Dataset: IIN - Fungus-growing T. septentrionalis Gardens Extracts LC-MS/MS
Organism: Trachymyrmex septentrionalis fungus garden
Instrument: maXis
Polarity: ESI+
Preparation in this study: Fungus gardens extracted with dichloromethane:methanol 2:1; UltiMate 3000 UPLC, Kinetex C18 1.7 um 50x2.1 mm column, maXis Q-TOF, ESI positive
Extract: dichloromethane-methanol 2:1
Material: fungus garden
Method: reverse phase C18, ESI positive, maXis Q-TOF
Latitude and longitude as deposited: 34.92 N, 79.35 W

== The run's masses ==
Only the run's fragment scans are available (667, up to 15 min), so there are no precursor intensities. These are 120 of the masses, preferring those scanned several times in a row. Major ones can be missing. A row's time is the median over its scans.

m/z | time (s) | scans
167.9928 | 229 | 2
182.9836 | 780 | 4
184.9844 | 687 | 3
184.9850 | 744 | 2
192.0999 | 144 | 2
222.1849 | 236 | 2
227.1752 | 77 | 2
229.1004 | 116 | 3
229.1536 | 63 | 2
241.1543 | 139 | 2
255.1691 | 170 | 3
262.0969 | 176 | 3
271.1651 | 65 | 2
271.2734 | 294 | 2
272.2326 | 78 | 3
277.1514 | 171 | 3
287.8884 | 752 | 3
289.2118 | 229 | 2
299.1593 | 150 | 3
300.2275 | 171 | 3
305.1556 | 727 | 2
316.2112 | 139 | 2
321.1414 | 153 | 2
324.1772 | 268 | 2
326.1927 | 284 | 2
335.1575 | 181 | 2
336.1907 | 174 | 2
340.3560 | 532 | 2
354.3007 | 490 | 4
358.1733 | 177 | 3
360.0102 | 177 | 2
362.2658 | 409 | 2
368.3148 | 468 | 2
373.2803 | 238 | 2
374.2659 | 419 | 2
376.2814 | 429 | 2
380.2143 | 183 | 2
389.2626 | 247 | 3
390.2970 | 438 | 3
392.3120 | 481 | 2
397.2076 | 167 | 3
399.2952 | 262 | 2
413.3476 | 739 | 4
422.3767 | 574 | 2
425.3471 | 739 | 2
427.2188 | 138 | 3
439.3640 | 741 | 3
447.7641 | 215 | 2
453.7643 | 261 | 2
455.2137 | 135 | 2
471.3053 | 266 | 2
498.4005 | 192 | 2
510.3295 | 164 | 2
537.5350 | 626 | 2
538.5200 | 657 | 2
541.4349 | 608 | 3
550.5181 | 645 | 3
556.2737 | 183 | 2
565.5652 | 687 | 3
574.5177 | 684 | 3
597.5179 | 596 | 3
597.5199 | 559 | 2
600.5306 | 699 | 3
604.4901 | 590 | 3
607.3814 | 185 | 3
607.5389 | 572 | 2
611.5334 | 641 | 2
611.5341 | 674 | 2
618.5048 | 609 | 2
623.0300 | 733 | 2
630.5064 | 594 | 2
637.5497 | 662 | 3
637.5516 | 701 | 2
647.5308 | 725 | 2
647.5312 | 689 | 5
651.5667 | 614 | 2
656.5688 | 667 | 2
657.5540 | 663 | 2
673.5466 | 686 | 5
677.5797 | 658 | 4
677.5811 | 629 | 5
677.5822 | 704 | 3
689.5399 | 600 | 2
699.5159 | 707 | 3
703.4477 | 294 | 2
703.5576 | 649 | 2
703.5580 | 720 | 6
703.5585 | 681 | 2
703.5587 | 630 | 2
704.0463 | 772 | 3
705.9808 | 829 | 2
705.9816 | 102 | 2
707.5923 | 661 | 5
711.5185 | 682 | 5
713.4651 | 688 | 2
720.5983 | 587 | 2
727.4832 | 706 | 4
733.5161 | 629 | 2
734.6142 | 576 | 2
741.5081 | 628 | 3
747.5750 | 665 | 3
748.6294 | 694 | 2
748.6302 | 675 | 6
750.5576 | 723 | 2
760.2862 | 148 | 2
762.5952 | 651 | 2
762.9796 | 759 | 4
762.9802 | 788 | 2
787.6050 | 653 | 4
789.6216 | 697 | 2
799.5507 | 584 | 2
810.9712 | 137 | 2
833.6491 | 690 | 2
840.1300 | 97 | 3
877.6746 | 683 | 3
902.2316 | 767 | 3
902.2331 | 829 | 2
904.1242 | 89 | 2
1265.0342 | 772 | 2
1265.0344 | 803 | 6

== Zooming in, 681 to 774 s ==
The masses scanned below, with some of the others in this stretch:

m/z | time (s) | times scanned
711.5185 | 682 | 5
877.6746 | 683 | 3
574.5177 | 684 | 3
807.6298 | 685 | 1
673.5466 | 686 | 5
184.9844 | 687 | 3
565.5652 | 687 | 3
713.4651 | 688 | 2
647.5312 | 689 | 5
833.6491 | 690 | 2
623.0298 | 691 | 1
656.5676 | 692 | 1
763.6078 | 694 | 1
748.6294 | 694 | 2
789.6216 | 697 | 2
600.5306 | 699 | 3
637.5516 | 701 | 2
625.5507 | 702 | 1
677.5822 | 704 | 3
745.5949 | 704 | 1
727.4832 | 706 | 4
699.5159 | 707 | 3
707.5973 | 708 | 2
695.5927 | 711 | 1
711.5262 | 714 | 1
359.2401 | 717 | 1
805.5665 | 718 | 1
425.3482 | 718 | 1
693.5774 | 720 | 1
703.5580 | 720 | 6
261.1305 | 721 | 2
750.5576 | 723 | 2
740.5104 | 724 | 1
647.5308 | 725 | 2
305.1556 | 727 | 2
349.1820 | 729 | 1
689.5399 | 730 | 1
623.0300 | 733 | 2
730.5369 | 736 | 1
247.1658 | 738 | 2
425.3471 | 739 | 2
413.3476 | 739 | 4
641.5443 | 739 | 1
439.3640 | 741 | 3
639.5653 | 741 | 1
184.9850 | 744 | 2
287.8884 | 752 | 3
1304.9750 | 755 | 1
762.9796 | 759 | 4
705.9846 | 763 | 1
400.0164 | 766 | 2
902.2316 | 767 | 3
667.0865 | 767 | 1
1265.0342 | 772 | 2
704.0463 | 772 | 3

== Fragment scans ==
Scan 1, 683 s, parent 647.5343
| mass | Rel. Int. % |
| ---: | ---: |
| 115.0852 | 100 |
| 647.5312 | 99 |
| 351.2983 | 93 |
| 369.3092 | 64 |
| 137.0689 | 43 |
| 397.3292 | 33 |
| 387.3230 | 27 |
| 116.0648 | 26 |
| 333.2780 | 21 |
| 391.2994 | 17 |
Best ion formula, uncertain: C39H71N2O5+. Estimated probability 0.60.
Assigned peaks: 115.0852 C5H11N2O+; 333.2780 C22H37O2+; 351.2983 C21H39N2O2+; 369.3092 C21H41N2O3+; 397.3292 C24H45O4+; 647.5312 precursor
Possible structures for C39H70N2O5 [M+H]+ (probability): CCC=CCC=CCC=CCCCCCCCC(=O)OC(CCCCCCCC)CCCCCCC(=O)NC(CCCN)C(=O)O, p=38%; none of these, p=62%

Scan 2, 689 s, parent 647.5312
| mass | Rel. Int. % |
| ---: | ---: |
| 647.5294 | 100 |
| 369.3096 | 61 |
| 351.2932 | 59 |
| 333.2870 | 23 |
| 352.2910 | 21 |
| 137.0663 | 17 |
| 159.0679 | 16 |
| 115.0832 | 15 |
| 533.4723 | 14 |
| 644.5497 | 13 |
Ion C39H71N2O5+, likely [M+H]+ of C39H70N2O5; structure open. This scan alone may not settle the call. Estimated probability 0.72.
Assigned peaks: 369.3096 C21H41N2O3+; 533.4723 C38H61O+; 647.5294 precursor
Possible structures for C39H70N2O5 [M+H]+ (probability): CCC=CCC=CCC=CCCCCCCCC(=O)OC(CCCCCCCC)CCCCCCC(=O)NC(CCCN)C(=O)O, p=15%; CCC=CCC=CCC=CCCCCCC(=O)OC(CCCCCCCCC)CCCCCCCC(=O)NC(CCCN)C(=O)O, p=6%; none of these, p=79%

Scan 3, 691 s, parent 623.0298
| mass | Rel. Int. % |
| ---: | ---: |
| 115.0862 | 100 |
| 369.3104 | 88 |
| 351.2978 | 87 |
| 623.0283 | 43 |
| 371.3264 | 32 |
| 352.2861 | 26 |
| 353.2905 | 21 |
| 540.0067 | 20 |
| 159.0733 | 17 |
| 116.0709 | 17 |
Small ions: 116.0709 C5H10NO2+, 115.0862 C5H11N2O+.

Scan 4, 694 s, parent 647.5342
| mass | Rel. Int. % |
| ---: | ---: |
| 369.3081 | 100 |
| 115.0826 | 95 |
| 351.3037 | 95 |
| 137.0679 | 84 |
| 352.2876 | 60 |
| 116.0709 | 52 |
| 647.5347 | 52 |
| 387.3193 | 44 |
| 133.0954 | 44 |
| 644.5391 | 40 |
Ion C39H71N2O5+, likely [M+H]+ of C39H70N2O5; structure open. Estimated probability 0.77.
Assigned peaks: 116.0709 C5H10NO2+; 351.3037 C26H39+; 369.3081 C21H41N2O3+; 387.3193 C21H43N2O4+; 647.5347 precursor
Possible structures for C39H70N2O5 [M+H]+ (probability): CCC=CCC=CCC=CCCCCCCCC(=O)OC(CCCCCCCC)CCCCCCC(=O)NC(CCCN)C(=O)O, p=20%; CCC=CCC=CCC=CCCCCCC(=O)OC(CCCCCCCCC)CCCCCCCC(=O)NC(CCCN)C(=O)O, p=8%; none of these, p=72%

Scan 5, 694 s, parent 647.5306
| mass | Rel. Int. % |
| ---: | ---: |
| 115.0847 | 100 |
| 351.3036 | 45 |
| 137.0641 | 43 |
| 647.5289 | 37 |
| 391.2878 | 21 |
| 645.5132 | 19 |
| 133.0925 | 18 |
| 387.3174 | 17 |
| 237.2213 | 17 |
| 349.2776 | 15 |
Best ion formula, uncertain: C39H71N2O5+. This scan alone may not settle the call.

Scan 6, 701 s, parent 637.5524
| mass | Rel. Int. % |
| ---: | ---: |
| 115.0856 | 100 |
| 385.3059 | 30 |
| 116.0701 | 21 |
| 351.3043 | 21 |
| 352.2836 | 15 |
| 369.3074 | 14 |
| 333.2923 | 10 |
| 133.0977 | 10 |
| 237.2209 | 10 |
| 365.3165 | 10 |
Best ion formula, uncertain: C38H73N2O5+. Estimated probability 0.61.
Assigned peaks: 115.0856 C5H11N2O+; 116.0701 C5H10NO2+; 133.0977 C5H13N2O2+; 237.2209 C16H29O+; 333.2923 C21H37N2O+; 352.2836 C21H38NO3+; 365.3165 C22H41N2O2+; 385.3059 C21H41N2O4+
Possible structures for C38H72N2O5 [M+H]+ (probability): CCCCCCCC=CCCCCCCCC(=O)OC(CCCCCCCC)CCCCCCC(=O)NC(CCCN)C(=O)O, p=19%; CCCCCCC=CCCCCCCCC(=O)OC(CCCCCCCC)CCCCCCCC(=O)NC(CCCN)C(=O)O, p=7%; CCCCCCCCC=CCCCCCCCC(=O)OC(CCCCCCC)CCCCCCC(=O)NC(CCCN)C(=O)O, p=5%; CCCCCCCCC=CCCCC(CCCCCCCC(=O)NC(CCCN)C(=O)O)OC(=O)CCCCCCCCCC, p=4%; CCCCC=CCCCCCCCC(=O)OC(CCCCCCCCCC)CCCCCCCC(=O)NC(CCCN)C(=O)O, p=4%; none of these, p=61%

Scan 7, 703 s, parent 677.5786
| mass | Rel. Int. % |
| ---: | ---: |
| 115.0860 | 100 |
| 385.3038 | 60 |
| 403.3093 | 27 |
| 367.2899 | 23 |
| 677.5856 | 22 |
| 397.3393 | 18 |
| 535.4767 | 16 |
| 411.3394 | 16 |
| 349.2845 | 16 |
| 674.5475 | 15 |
Small ions: 115.0860 C5H11N2O+.

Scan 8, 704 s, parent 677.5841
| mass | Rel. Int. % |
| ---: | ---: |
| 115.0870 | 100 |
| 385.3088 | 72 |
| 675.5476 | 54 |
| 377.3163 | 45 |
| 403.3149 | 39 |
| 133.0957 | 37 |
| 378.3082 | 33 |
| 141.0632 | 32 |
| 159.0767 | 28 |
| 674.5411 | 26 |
Small ions: 133.0957 C5H13N2O2+, 115.0870 C5H11N2O+.

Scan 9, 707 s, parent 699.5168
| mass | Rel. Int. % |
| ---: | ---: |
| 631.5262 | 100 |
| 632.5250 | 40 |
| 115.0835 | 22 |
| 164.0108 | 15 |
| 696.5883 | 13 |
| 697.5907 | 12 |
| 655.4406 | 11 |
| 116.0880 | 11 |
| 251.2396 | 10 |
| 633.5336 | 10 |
Unassigned.

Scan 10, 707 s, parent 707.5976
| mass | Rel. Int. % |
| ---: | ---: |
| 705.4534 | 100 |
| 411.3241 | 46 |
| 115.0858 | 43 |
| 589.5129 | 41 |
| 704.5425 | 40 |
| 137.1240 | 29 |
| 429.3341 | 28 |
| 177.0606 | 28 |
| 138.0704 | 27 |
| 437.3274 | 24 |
Small ions: 115.0858 C5H11N2O+.

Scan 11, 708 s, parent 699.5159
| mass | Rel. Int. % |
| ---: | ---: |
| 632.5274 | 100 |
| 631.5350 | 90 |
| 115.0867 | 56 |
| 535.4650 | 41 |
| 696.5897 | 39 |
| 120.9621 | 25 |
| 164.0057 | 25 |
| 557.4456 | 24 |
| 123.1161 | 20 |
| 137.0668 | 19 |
Small ions: 115.0867 C5H11N2O+.

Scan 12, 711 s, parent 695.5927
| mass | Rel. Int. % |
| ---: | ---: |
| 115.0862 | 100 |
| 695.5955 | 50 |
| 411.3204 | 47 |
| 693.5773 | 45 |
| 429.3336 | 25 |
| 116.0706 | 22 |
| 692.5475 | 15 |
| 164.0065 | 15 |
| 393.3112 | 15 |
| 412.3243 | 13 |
Small ions: 116.0706 C5H10NO2+, 115.0862 C5H11N2O+.

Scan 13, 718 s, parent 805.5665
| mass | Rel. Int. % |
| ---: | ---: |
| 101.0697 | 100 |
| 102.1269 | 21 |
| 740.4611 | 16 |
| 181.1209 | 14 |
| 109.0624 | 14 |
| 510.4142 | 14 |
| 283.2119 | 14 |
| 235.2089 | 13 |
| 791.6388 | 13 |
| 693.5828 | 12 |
Small ions: 102.1269 C6H16N+, 101.0697 C4H9N2O+.

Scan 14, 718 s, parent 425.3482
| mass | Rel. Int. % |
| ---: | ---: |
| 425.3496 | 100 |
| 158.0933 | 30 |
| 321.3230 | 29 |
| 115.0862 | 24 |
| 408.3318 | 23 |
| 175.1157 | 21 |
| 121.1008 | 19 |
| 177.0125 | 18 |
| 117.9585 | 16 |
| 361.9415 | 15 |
Small ions: 121.1008 C9H13+, 115.0862 C5H11N2O+.

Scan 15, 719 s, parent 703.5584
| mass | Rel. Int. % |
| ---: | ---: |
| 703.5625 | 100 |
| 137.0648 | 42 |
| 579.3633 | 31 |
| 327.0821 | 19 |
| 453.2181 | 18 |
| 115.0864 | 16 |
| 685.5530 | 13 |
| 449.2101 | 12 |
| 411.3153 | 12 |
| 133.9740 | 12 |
Best ion formula, uncertain: C40H76N2NaO6+. Another ion of the same compound would help confirm this.

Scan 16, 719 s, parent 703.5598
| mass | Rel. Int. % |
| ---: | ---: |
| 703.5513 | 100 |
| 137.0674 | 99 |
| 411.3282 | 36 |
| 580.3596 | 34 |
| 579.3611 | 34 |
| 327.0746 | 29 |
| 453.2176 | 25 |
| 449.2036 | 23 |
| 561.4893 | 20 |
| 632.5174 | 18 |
Unknown.

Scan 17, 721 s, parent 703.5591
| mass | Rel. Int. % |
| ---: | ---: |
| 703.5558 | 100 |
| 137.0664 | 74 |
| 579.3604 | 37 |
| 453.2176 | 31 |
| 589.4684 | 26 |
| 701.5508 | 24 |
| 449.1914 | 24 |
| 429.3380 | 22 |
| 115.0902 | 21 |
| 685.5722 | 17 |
Best ion formula, uncertain: C40H76N2NaO6+. Another ion of the same compound would help confirm this.

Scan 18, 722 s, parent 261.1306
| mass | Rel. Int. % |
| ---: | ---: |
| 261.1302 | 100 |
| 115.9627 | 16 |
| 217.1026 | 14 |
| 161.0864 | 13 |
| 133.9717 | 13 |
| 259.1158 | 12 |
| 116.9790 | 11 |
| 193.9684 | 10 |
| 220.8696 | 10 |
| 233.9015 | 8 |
Best ion formula, uncertain: C10H22NaO6+.

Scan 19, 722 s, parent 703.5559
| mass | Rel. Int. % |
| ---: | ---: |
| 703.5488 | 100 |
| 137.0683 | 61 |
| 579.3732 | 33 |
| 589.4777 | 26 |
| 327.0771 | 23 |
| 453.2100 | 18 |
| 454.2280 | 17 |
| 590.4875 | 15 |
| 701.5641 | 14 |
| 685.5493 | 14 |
Losses from the precursor: H2O to 685.5493.

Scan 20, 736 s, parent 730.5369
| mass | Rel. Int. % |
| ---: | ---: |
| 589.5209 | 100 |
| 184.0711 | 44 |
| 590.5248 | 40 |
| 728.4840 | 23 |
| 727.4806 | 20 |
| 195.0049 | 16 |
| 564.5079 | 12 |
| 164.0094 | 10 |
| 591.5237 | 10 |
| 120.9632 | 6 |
Ion formula C40H77NO8P+; adduct and structure open. Estimated probability 1.00.
Assigned peaks: 164.0094 C4H7NO4P+; 195.0049 C5H8O6P+; 564.5079 C32H71NO4P+; 589.5209 C38H69O4+

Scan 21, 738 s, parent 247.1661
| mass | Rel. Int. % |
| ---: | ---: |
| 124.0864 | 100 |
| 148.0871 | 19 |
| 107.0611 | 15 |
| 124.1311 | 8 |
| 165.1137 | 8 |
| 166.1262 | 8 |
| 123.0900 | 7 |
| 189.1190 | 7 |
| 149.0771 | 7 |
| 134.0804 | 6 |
Ion formula C12H19N6+; adduct and structure open. Estimated probability 0.98.
Assigned peaks: 107.0611 C6H7N2+; 124.0864 C6H10N3+; 148.0871 C8H10N3+ (C4H9N3 lost); 165.1137 C8H13N4+ (C4H6N2 lost)

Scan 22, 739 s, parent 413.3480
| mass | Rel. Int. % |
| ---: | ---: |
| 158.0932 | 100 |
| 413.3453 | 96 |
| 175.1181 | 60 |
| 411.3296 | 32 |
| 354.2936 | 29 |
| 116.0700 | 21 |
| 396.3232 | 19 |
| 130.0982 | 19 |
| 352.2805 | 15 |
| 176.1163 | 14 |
Ion C22H45N4O3+, likely [M+H]+ of C22H44N4O3; structure open. Estimated probability 0.92. Class: Carboxylic acids and derivatives.
Assigned peaks: 116.0700 C5H10NO2+; 130.0982 C5H12N3O+; 158.0932 C6H12N3O2+; 175.1181 C6H15N4O2+; 396.3232 C22H42N3O3+ (NH3 lost); 413.3453 precursor
Possible structures for C22H44N4O3 [M+H]+ (probability): C16:0 N-Acyl Arginine, CCCCCCCCCCCCCCCC(=O)NC(CCCN=C(N)N)C(=O)O, p=17%; none of these, p=83%

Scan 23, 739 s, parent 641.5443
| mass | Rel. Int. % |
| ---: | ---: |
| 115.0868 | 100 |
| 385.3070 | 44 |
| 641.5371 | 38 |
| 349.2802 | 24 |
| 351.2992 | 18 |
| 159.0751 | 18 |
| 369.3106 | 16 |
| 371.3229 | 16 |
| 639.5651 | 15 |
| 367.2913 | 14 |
Best ion formula, uncertain: C37H73N2O6+. This spectrum alone may not be enough to confirm it. Estimated probability 0.60.
Assigned peaks: 115.0868 C5H11N2O+; 159.0751 C6H11N2O3+; 351.2992 C21H39N2O2+; 369.3106 C21H41N2O3+; 385.3070 C21H41N2O4+

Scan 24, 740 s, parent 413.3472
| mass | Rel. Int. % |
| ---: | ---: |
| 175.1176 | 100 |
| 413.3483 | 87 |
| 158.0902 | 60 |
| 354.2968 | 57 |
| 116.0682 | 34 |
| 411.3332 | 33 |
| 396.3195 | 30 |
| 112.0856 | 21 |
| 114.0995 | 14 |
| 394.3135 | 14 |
[M+H]+ of C22H44N4O3; a weak lead is C16:0 N-Acyl Arginine, CCCCCCCCCCCCCCCC(=O)NC(CCCN=C(N)N)C(=O)O or something close to it. Estimated probability 0.66. Class: Carboxylic acids and derivatives.
Assigned peaks: 112.0856 C5H10N3+; 175.1176 C6H15N4O2+; 396.3195 C22H42N3O3+ (NH3 lost); 413.3483 precursor

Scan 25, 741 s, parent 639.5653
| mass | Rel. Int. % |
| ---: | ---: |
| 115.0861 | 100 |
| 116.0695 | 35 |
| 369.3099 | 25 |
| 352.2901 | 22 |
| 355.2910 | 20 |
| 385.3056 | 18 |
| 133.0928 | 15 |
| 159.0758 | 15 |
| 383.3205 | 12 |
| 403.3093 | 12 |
Best ion formula, uncertain: C38H75N2O5+. Estimated probability 0.83. Class: Carboxylic acids and derivatives.
Assigned peaks: 115.0861 C5H11N2O+; 116.0695 C5H10NO2+; 159.0758 C6H11N2O3+; 369.3099 C21H41N2O3+; 385.3056 C21H41N2O4+
Possible structures for C38H74N2O5 [M+H]+ (probability): CCCCCCCCCCCCCCCCCC(=O)OC(CCCCCCC)CCCCCCC(=O)NC(CCCN)C(=O)O, p=18%; CCCCCCCCCCCCCCCCC(=O)OC(CCCCCCCC)CCCCCCC(=O)NC(CCCN)C(=O)O, p=13%; 5-amino-2-(7-tricosanoyloxydecanoylamino)pentanoic acid, CCCCCCCCCCCCCCCCCCCCCCC(=O)OC(CCC)CCCCCC(=O)NC(CCCN)C(=O)O, p=3%; 5-amino-2-(9-decanoyloxytricosanoylamino)pentanoic acid, CCCCCCCCCCCCCCC(CCCCCCCC(=O)NC(CCCN)C(=O)O)OC(=O)CCCCCCCCC, p=3%; 5-amino-2-(9-undecanoyloxydocosanoylamino)pentanoic acid, CCCCCCCCCCCCCC(CCCCCCCC(=O)NC(CCCN)C(=O)O)OC(=O)CCCCCCCCCC, p=3%; none of these, p=60%

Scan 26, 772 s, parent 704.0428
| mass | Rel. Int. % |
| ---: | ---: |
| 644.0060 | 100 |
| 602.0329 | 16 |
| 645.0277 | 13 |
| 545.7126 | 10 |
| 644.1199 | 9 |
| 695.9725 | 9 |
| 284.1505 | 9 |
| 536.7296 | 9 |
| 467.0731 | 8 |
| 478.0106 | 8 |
Formula only (level 4): C19H21ClF3N3O20, [M+H]+.
Assigned peaks: 284.1505 C14H22NO5+

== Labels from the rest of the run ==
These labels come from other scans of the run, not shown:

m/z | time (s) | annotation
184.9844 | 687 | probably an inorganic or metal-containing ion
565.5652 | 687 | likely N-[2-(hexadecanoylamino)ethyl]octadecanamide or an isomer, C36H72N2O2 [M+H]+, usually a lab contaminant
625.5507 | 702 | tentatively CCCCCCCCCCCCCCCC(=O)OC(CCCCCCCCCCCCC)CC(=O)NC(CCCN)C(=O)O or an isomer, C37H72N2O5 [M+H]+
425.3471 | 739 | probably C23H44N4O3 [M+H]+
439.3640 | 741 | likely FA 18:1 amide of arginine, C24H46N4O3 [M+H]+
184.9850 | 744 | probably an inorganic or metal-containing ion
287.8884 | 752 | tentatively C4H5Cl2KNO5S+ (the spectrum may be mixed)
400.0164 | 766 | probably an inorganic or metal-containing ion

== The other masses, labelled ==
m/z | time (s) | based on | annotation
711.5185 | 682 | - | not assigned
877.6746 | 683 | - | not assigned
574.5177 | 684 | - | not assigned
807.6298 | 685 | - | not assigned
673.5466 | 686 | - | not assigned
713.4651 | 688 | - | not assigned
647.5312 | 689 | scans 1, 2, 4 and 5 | probably C39H70N2O5 [M+H]+
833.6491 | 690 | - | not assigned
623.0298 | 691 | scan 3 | not assigned
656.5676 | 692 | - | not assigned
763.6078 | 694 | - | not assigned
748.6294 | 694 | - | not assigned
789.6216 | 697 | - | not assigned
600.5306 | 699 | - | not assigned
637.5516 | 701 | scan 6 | tentatively C38H73N2O5+
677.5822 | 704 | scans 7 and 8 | not assigned
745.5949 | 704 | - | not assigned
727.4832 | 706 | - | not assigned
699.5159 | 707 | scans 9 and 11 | not assigned
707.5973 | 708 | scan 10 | not assigned
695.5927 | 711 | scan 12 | not assigned
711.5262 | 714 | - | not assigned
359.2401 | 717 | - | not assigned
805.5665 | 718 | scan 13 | not assigned
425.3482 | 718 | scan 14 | not assigned
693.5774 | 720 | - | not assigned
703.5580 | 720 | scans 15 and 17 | tentatively C40H76N2NaO6+
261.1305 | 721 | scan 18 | tentatively C10H22NaO6+
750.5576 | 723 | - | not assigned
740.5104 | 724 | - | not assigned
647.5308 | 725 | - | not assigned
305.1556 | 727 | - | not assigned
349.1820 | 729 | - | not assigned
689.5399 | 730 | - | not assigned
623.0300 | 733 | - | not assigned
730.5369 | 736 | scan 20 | C40H77NO8P+
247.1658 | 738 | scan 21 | C12H19N6+
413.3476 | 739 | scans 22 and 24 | tentatively C16:0 N-Acyl Arginine or an isomer, C22H44N4O3 [M+H]+
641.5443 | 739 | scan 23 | tentatively C37H73N2O6+
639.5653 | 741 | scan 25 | tentatively C38H75N2O5+
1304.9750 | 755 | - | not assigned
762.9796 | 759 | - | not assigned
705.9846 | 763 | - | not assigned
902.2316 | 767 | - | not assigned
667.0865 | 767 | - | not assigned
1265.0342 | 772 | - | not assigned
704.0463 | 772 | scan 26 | probably C19H21ClF3N3O20 [M+H]+